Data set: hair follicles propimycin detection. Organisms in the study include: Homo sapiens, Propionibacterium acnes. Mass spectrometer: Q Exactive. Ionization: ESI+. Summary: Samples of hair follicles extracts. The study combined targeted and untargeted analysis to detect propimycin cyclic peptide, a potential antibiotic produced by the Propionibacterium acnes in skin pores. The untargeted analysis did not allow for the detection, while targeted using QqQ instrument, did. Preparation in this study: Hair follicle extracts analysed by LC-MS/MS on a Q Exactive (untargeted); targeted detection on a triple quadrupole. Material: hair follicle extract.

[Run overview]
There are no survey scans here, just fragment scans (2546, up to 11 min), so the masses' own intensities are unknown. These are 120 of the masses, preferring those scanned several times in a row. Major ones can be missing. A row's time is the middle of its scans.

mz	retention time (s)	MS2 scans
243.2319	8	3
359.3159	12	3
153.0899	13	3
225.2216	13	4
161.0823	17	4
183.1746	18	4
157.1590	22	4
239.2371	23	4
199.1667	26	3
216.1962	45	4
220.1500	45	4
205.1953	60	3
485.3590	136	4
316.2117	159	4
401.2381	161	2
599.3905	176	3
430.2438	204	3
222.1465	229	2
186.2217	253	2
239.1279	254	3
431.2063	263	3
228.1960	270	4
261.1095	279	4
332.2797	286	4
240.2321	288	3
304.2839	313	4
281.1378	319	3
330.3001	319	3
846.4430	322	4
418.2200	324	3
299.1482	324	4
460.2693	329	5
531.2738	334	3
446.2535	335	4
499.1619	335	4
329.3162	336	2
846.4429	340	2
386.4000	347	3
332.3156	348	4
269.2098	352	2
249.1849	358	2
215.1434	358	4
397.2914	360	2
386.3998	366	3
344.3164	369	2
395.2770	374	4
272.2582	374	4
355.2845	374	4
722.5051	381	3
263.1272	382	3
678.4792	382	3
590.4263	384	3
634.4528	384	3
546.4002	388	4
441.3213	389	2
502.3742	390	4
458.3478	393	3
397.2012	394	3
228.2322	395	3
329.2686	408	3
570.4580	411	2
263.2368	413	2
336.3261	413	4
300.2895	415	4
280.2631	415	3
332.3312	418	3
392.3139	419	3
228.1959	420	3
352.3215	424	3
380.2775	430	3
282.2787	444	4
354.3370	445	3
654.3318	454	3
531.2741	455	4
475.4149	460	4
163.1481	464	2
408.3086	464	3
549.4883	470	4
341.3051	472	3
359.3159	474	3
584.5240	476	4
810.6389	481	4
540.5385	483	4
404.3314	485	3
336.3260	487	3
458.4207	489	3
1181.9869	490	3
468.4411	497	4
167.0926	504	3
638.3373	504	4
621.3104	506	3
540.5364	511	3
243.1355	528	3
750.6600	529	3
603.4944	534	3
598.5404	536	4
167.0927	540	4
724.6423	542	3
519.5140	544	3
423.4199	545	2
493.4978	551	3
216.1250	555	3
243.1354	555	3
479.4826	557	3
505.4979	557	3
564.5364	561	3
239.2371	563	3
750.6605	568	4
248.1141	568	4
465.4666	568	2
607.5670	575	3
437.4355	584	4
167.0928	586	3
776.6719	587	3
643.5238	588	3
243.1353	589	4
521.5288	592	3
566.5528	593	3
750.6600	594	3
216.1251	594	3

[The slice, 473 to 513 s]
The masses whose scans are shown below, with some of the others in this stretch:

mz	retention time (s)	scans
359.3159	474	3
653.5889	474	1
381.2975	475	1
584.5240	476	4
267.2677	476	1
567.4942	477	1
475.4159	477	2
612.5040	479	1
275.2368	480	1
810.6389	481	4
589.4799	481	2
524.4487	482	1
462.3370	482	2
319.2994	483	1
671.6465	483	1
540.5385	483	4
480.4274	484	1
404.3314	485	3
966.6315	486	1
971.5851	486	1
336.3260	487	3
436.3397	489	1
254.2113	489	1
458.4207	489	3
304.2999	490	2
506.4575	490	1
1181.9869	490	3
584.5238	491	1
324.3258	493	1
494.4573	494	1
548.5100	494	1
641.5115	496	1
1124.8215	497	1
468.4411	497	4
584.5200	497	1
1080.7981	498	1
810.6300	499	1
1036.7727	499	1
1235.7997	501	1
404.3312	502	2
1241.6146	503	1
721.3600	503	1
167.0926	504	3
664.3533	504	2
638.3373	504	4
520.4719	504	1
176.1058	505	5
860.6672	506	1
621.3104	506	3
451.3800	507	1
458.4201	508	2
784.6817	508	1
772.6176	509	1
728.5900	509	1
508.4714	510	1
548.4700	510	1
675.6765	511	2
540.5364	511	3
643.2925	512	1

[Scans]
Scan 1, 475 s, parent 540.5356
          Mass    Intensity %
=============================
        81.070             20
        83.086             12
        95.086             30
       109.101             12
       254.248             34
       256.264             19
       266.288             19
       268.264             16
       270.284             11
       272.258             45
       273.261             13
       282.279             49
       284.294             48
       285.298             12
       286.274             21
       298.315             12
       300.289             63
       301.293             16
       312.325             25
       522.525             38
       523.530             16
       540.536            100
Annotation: Ion formula probably C34H70NO3+. Estimated probability 0.81.
Peak assignments: 81.070 C6H9+; 83.086 C6H11+; 95.086 C7H11+; 109.101 C8H13+; 254.248 C16H32NO+; 256.264 C16H34NO+; 268.264 C17H34NO+; 272.258 C16H34NO2+; 282.279 C18H36NO+; 284.294 C18H38NO+; 286.274 C17H36NO2+; 300.289 C18H38NO2+; 312.325 C20H42NO+; 522.525 C34H68NO2+ (H2O lost); 540.536 C34H70NO3+ (precursor)

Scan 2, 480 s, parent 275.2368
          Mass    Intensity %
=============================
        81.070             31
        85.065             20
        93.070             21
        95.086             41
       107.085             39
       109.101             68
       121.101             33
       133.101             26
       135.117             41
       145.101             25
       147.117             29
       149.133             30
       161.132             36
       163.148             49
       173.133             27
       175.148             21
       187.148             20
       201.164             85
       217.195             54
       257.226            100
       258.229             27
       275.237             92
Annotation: Ion formula C19H31O+; adduct and structure open. Estimated probability 1.00.
Peak assignments: 81.070 C6H9+ (C13H22O lost); 85.065 C5H9O+ (C14H22 lost); 93.070 C7H9+ (C12H22O lost); 95.086 C7H11+ (C12H20O lost); 107.085 C8H11+ (C11H20O lost); 109.101 C8H13+ (C11H18O lost); 133.101 C10H13+ (C9H18O lost); 145.101 C11H13+ (C8H18O lost); 147.117 C11H15+ (C8H16O lost); 149.133 C11H17+ (C8H14O lost); 161.132 C12H17+ (C7H14O lost); 163.148 C12H19+ (C7H12O lost); 173.133 C13H17+ (C6H14O lost); 175.148 C13H19+ (C6H12O lost); 187.148 C14H19+ (C5H12O lost); 201.164 C15H21+ (C4H10O lost); 217.195 C16H25+ (C3H6O lost); 257.226 C19H29+ (H2O lost); 275.237 C19H31O+ (precursor)

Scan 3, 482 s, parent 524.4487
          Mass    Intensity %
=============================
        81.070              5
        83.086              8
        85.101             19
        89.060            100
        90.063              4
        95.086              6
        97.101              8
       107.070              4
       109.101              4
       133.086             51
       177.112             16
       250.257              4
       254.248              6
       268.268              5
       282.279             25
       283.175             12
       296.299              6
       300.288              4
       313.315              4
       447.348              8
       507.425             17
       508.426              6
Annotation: Ion formula C28H62NO7+; adduct and structure open. Estimated probability 1.00.
Peak assignments: 81.070 C6H9+; 83.086 C6H11+; 85.101 C6H13+; 95.086 C7H11+; 97.101 C7H13+; 109.101 C8H13+; 254.248 C16H32NO+; 282.279 C18H36NO+; 283.175 C12H27O7+; 507.425 C28H59O7+ (NH3 lost)

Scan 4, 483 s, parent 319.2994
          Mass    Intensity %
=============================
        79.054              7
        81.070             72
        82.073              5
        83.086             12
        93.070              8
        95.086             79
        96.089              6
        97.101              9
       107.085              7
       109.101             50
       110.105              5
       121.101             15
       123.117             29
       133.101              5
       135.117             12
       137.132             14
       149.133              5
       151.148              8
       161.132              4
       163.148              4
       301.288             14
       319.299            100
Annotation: Ion formula C22H39O+; adduct and structure open. Estimated probability 1.00. Class: Fatty Acyls.
Peak assignments: 79.054 C6H7+; 81.070 C6H9+; 83.086 C6H11+; 93.070 C7H9+; 95.086 C7H11+; 97.101 C7H13+; 107.085 C8H11+; 109.101 C8H13+; 133.101 C10H13+ (C12H26O lost); 137.132 C10H17+ (C12H22O lost); 149.133 C11H17+ (C11H22O lost); 151.148 C11H19+ (C11H20O lost); 161.132 C12H17+ (C10H22O lost); 163.148 C12H19+ (C10H20O lost); 301.288 C22H37+ (H2O lost); 319.299 C22H39O+ (precursor)

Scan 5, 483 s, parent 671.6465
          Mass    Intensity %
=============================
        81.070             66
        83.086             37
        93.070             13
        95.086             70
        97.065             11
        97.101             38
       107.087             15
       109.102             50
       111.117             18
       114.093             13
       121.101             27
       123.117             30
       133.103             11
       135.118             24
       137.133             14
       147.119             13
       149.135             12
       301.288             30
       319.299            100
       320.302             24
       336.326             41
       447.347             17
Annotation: By mass alone: 137.133 C10H17+, 111.117 C8H15+, 97.101 C7H13+, 97.065 C6H9O+, 95.086 C7H11+, 93.070 C7H9+, 83.086 C6H11+, 81.070 C6H9+. Tentative formulas, best first: C44H83N2O2+, score 0.11.

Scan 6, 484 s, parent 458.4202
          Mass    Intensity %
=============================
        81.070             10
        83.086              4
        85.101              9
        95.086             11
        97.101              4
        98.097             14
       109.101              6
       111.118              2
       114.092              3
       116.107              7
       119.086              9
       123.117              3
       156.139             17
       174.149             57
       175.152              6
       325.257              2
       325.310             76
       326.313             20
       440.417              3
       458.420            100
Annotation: Ion C27H56NO4+, likely [M+H]+ of C27H55NO4; structure open. Estimated probability 0.97. Class: Fatty Acyls.
Peak assignments: 81.070 C6H9+; 83.086 C6H11+; 85.101 C6H13+; 95.086 C7H11+; 97.101 C7H13+; 98.097 C6H12N+; 109.101 C8H13+; 116.107 C6H14NO+; 119.086 C9H11+; 156.139 C9H18NO+; 174.149 C9H20NO2+; 325.310 C21H41O2+ (C6H15NO2 lost); 458.420 C27H56NO4+ (precursor)

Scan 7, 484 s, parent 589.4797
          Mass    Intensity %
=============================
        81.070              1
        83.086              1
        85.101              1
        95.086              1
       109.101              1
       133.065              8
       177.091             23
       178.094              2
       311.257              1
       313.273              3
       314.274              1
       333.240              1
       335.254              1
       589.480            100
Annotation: Ion C35H66NaO5+, likely [M+Na]+ of C35H66O5; structure open. Estimated probability 0.98.
Peak assignments: 95.086 C7H11+; 133.065 C9H9O+; 177.091 C11H13O2+; 313.273 C19H37O3+; 333.240 C19H34NaO3+; 335.254 C19H36NaO3+; 589.480 C35H66NaO5+ (precursor)

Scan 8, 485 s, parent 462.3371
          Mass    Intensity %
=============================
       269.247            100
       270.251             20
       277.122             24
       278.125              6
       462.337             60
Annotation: Ion formula C31H44NO2+; adduct and structure open. Estimated probability 1.00.
Possible structures for C31H40O2 [M+NH4]+ (probability): Menaquinone-4, CC(C)=CCCC(C)=CCCC(C)=CCCC(C)=CCC1=C(C)C(=O)c2ccccc2C1=O (0.14); none of these (0.86)
Peak assignments: 269.247 C17H33O2+ (C14H11N lost); 277.122 C19H17O2+ (C12H27N lost); 462.337 C31H44NO2+ (precursor)

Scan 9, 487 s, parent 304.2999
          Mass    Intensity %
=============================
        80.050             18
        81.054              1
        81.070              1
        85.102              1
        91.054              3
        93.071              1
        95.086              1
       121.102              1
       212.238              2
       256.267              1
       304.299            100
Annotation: Ion formula C21H38N+; adduct and structure open. Estimated probability 1.00. Class: Pyridines and derivatives.
Peak assignments: 80.050 C5H6N+; 81.070 C6H9+; 85.102 C6H13+; 91.054 C7H7+; 93.071 C7H9+; 95.086 C7H11+; 212.238 C14H30N+ (C7H8 lost); 304.299 C21H38N+ (precursor)

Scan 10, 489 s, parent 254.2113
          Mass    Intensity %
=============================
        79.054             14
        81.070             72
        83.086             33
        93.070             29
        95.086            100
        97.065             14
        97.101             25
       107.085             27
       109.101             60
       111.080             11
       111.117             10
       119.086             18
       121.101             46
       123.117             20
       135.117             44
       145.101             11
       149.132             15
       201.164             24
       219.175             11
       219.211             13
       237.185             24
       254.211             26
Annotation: Ion formula C15H28NO2+; adduct and structure open. Estimated probability 0.97.
Peak assignments: 79.054 C6H7+ (C9H21NO2 lost); 81.070 C6H9+ (C9H19NO2 lost); 83.086 C6H11+ (C9H17NO2 lost); 93.070 C7H9+ (C8H19NO2 lost); 95.086 C7H11+ (C8H17NO2 lost); 97.065 C6H9O+ (C9H19NO lost); 97.101 C7H13+ (C8H15NO2 lost); 107.085 C8H11+ (C7H17NO2 lost); 109.101 C8H13+ (C7H15NO2 lost); 111.080 C7H11O+ (C8H17NO lost); 111.117 C8H15+ (C7H13NO2 lost); 119.086 C9H11+; 149.132 C11H17+ (C4H11NO2 lost); 201.164 C15H21+ (2 H2O + NH3 lost); 219.175 C15H23O+ (H2O + NH3 lost); 237.185 C15H25O2+ (NH3 lost); 254.211 C15H28NO2+ (precursor)

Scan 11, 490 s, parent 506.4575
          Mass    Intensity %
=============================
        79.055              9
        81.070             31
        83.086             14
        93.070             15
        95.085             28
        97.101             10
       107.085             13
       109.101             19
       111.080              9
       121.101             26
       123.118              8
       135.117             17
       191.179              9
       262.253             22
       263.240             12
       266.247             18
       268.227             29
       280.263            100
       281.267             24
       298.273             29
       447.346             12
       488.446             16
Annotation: Ion formula probably C32H60NO3+. Estimated probability 0.53.
Peak assignments: 79.055 C6H7+; 81.070 C6H9+; 83.086 C6H11+; 93.070 C7H9+; 95.085 C7H11+; 97.101 C7H13+; 107.085 C8H11+; 109.101 C8H13+; 111.080 C7H11O+; 191.179 C14H23+; 262.253 C18H32N+; 266.247 C17H32NO+; 268.227 C16H30NO2+; 280.263 C18H34NO+; 298.273 C18H36NO2+; 488.446 C32H58NO2+ (H2O lost)

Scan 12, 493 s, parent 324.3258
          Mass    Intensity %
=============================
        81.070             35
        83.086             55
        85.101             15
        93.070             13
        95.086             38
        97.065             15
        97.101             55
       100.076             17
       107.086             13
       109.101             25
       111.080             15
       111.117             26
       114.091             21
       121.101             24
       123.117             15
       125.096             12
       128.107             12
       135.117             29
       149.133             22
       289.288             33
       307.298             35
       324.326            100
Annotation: Ion formula C21H42NO+; adduct and structure open. Estimated probability 1.00. Class: Fatty Acyls.
Peak assignments: 81.070 C6H9+; 83.086 C6H11+; 85.101 C6H13+; 93.070 C7H9+; 95.086 C7H11+; 97.065 C6H9O+; 97.101 C7H13+; 100.076 C5H10NO+; 107.086 C8H11+; 109.101 C8H13+; 111.080 C7H11O+; 111.117 C8H15+; 114.091 C6H12NO+; 125.096 C8H13O+ (C13H29N lost); 128.107 C7H14NO+ (C14H28 lost); 149.133 C11H17+; 289.288 C21H37+ (H2O + NH3 lost); 307.298 C21H39O+ (NH3 lost); 324.326 C21H42NO+ (precursor)

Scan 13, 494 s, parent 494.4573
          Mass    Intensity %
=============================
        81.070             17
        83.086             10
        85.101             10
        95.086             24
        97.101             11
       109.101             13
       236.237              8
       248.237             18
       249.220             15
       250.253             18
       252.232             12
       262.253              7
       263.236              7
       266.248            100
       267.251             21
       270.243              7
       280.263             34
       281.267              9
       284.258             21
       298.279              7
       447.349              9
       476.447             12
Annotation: Ion C31H60NO3+, likely [M+H-H2O]+ of C31H61NO4; structure open. Estimated probability 0.76.
Peak assignments: 81.070 C6H9+; 83.086 C6H11+; 85.101 C6H13+; 95.086 C7H11+; 97.101 C7H13+; 109.101 C8H13+; 236.237 C16H30N+; 248.237 C17H30N+; 249.220 C17H29O+; 250.253 C17H32N+; 252.232 C16H30NO+; 262.253 C18H32N+; 263.236 C18H31O+; 266.248 C17H32NO+; 270.243 C16H32NO2+; 280.263 C18H34NO+; 284.258 C17H34NO2+; 476.447 C31H58NO2+ (H2O lost)

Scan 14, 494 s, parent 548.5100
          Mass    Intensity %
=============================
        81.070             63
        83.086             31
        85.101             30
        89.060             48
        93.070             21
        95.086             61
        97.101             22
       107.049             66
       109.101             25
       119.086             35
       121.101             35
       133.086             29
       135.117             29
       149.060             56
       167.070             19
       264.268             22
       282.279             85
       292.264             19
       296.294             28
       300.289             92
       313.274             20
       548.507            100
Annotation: By mass alone: 119.086 C9H11+, 109.101 C8H13+, 97.101 C7H13+, 95.086 C7H11+, 93.070 C7H9+, 89.060 C4H9O2+, 85.101 C6H13+, 83.086 C6H11+, 81.070 C6H9+. Often a marker: 89.060 (polyethylene glycol unit); isomers are possible.

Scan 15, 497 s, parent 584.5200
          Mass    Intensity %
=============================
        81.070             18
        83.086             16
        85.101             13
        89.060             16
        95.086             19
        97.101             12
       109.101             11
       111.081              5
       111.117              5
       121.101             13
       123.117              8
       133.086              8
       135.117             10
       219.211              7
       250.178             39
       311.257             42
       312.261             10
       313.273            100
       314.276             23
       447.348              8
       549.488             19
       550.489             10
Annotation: By mass alone: 133.086 C6H13O3+, 111.117 C8H15+, 109.101 C8H13+, 97.101 C7H13+, 95.086 C7H11+, 89.060 C4H9O2+, 85.101 C6H13+, 83.086 C6H11+, 81.070 C6H9+. Often a marker: 89.060 (polyethylene glycol unit); isomers are possible.

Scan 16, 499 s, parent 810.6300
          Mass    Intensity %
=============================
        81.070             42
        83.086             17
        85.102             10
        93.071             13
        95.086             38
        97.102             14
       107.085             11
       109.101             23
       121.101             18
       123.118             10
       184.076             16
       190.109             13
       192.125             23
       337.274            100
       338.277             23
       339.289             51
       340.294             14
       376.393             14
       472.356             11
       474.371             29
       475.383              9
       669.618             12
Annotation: By mass alone: 109.101 C8H13+, 107.085 C8H11+, 95.086 C7H11+, 85.102 C6H13+, 81.070 C6H9+.

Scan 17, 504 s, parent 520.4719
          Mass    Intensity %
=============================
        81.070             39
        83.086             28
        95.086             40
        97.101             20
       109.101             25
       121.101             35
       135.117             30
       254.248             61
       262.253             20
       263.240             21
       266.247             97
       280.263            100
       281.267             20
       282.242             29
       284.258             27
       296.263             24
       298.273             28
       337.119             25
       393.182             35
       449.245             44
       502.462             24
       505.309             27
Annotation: Ion formula probably C33H62NO3+. Estimated probability 0.84.
Peak assignments: 81.070 C6H9+; 83.086 C6H11+; 95.086 C7H11+; 97.101 C7H13+; 109.101 C8H13+; 254.248 C16H32NO+; 262.253 C18H32N+; 266.247 C17H32NO+; 280.263 C18H34NO+; 282.242 C17H32NO2+; 284.258 C17H34NO2+; 298.273 C18H36NO2+; 502.462 C33H60NO2+ (H2O lost)

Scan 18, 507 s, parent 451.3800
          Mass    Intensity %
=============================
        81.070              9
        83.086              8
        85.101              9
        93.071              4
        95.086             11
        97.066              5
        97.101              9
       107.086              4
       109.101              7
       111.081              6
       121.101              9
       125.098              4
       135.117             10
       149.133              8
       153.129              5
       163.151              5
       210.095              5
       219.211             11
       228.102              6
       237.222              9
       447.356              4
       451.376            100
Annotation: By mass alone: 149.133 C11H17+, 111.081 C7H11O+, 109.101 C8H13+, 107.086 C8H11+, 97.101 C7H13+, 97.066 C6H9O+, 95.086 C7H11+, 85.101 C6H13+, 83.086 C6H11+, 81.070 C6H9+.

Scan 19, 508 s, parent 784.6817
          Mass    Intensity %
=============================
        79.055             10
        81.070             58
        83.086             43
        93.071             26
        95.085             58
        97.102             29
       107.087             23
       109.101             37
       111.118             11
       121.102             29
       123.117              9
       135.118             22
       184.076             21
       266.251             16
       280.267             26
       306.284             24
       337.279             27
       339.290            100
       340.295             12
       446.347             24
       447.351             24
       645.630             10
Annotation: By mass alone: 111.118 C8H15+, 109.101 C8H13+, 95.085 C7H11+, 93.071 C7H9+, 83.086 C6H11+, 81.070 C6H9+, 79.055 C6H7+.

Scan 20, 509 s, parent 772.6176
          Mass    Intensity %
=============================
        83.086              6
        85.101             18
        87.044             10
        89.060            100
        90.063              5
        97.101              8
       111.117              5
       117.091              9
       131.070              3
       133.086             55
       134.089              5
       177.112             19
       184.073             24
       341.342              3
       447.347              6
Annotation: [M+NH4]+ of C40H82O12; a weak lead is CCCCCCCCCCCCCCCCCCOCCOCCOCCOCCOCCOCCOCCOCCOCCOCCOCCO or something close to it. Estimated probability 0.50. Class: Organooxygen compounds.
Peak assignments: 83.086 C6H11+; 85.101 C6H13+; 87.044 C4H7O2+; 89.060 C4H9O2+; 97.101 C7H13+; 111.117 C8H15+; 117.091 C6H13O2+; 133.086 C6H13O3+; 177.112 C8H17O4+

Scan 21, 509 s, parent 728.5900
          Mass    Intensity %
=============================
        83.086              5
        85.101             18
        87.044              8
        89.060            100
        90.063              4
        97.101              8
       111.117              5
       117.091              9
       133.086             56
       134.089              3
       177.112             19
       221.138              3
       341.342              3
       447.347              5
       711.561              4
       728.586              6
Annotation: [M+NH4]+ of C38H78O11; a weak lead is CCCCCCCCCCCCCCCCCCOCCOCCOCCOCCOCCOCCOCCOCCOCCOCCO or something close to it. Estimated probability 0.53.
Peak assignments: 83.086 C6H11+; 85.101 C6H13+; 87.044 C4H7O2+; 97.101 C7H13+; 111.117 C8H15+; 117.091 C6H13O2+; 728.586 C38H82NO11+ (precursor)

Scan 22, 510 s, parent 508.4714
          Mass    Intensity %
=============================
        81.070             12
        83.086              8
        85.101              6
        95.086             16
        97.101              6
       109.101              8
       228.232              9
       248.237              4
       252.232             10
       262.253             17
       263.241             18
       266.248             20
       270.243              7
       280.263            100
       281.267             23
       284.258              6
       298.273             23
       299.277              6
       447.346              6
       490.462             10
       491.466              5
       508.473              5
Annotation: Ion C32H62NO3+, likely [M+H-H2O]+ of C32H63NO4; structure open. Estimated probability 0.91.
Peak assignments: 81.070 C6H9+; 83.086 C6H11+; 85.101 C6H13+; 95.086 C7H11+; 97.101 C7H13+; 109.101 C8H13+; 228.232 C14H30NO+; 248.237 C17H30N+; 252.232 C16H30NO+; 262.253 C18H32N+; 266.248 C17H32NO+; 270.243 C16H32NO2+; 280.263 C18H34NO+; 284.258 C17H34NO2+; 298.273 C18H36NO2+; 490.462 C32H60NO2+ (H2O lost); 508.473 C32H62NO3+ (precursor)

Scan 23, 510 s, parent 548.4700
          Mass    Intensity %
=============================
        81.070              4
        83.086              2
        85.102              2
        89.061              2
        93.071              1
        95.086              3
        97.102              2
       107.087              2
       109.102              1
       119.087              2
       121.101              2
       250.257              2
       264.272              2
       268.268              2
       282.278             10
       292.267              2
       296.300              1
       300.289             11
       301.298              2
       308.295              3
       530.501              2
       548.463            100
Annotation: By mass alone: 95.086 C7H11+, 93.071 C7H9+, 89.061 C4H9O2+, 85.102 C6H13+, 83.086 C6H11+, 81.070 C6H9+.

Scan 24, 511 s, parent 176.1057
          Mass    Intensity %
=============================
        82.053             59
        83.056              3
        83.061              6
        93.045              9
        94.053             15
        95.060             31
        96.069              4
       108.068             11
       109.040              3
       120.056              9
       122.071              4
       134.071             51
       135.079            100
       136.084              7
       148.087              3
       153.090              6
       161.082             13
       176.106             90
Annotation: Unknown.

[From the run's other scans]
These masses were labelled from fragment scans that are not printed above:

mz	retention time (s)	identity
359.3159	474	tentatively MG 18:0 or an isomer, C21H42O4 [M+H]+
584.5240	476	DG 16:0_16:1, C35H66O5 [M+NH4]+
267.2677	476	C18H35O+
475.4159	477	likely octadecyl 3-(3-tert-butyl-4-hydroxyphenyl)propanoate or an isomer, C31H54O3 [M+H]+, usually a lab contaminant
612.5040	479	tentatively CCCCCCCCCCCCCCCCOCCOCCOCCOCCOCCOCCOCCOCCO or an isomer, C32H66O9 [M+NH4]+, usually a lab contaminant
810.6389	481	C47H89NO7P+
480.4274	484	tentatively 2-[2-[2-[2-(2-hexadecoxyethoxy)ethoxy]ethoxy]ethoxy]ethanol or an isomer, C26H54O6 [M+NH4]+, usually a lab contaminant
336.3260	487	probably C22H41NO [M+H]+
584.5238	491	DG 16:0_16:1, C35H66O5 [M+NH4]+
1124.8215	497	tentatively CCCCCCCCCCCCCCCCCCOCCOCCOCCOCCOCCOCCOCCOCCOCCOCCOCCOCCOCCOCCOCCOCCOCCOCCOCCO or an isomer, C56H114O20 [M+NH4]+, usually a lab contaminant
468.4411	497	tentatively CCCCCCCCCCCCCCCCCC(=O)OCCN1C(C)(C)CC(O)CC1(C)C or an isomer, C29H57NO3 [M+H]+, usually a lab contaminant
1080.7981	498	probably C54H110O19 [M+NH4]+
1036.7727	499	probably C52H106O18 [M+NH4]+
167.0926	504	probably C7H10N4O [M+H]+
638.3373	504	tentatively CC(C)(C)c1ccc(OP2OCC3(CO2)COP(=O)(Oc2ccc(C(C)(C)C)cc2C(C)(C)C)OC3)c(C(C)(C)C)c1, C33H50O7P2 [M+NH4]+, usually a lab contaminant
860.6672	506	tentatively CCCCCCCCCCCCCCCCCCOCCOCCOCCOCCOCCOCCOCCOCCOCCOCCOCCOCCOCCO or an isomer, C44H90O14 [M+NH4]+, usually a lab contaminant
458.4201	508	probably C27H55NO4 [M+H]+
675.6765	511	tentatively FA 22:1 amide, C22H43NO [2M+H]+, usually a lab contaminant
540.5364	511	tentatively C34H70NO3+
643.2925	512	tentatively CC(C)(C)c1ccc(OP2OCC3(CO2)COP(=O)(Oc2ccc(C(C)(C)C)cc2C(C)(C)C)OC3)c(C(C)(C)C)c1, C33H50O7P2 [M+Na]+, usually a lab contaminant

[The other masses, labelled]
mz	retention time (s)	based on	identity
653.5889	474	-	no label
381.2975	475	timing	probably [M+Na]+ of the molecule that gives 359.3159 (tentatively MG 18:0 or an isomer)
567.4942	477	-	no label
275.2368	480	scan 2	C19H31O+
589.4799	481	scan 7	probably C35H66O5 [M+Na]+
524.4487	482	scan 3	C28H62NO7+
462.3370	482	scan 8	C31H44NO2+
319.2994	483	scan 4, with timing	probably [M+H-NH3]+ of the molecule that gives 336.3260 (C22H41NO)
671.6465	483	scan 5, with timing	probably [2M+H]+ of the molecule that gives 336.3260 (C22H41NO)
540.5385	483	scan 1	tentatively C34H70NO3+
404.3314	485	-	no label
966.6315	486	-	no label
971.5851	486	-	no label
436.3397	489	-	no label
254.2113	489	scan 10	C15H28NO2+
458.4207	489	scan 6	probably C27H55NO4 [M+H]+
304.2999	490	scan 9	C21H38N+
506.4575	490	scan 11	tentatively C32H60NO3+
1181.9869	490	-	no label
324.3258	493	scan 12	C21H42NO+
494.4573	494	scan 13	probably C31H61NO4 [M+H-H2O]+
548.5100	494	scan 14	no label
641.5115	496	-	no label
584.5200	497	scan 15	no label
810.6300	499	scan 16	no label
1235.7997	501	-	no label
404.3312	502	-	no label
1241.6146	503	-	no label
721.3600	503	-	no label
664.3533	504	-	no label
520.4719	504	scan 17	tentatively C33H62NO3+
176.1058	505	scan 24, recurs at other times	no label (perhaps background, or a peak's tail)
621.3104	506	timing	probably [M+H]+ of the molecule that gives 638.3373 (C33H50O7P2), usually a lab contaminant
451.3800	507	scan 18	no label
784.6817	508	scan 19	no label
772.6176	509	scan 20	tentatively CCCCCCCCCCCCCCCCCCOCCOCCOCCOCCOCCOCCOCCOCCOCCOCCOCCO or an isomer, C40H82O12 [M+NH4]+, usually a lab contaminant
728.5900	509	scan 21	tentatively CCCCCCCCCCCCCCCCCCOCCOCCOCCOCCOCCOCCOCCOCCOCCOCCO or an isomer, C38H78O11 [M+NH4]+, usually a lab contaminant
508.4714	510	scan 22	probably C32H63NO4 [M+H-H2O]+
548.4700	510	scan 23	no label

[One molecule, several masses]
- At 474 s, 2 masses probably come from one molecule, tentatively MG 18:0 or an isomer (C21H42O4): 359.3159 [M+H]+ and 381.2975 [M+Na]+.
- At 487 s, 3 masses probably come from one molecule, C22H41NO: 336.3260 [M+H]+, 671.6465 [2M+H]+ and 319.2994 [M+H-NH3]+.
- At 504 s, 2 masses probably come from one molecule, tentatively CC(C)(C)c1ccc(OP2OCC3(CO2)COP(=O)(Oc2ccc(C(C)(C)C)cc2C(C)(C)C)OC3)c(C(C)(C)C)c1 (C33H50O7P2), usually a lab contaminant: 638.3373 [M+NH4]+ and 621.3104 [M+H]+.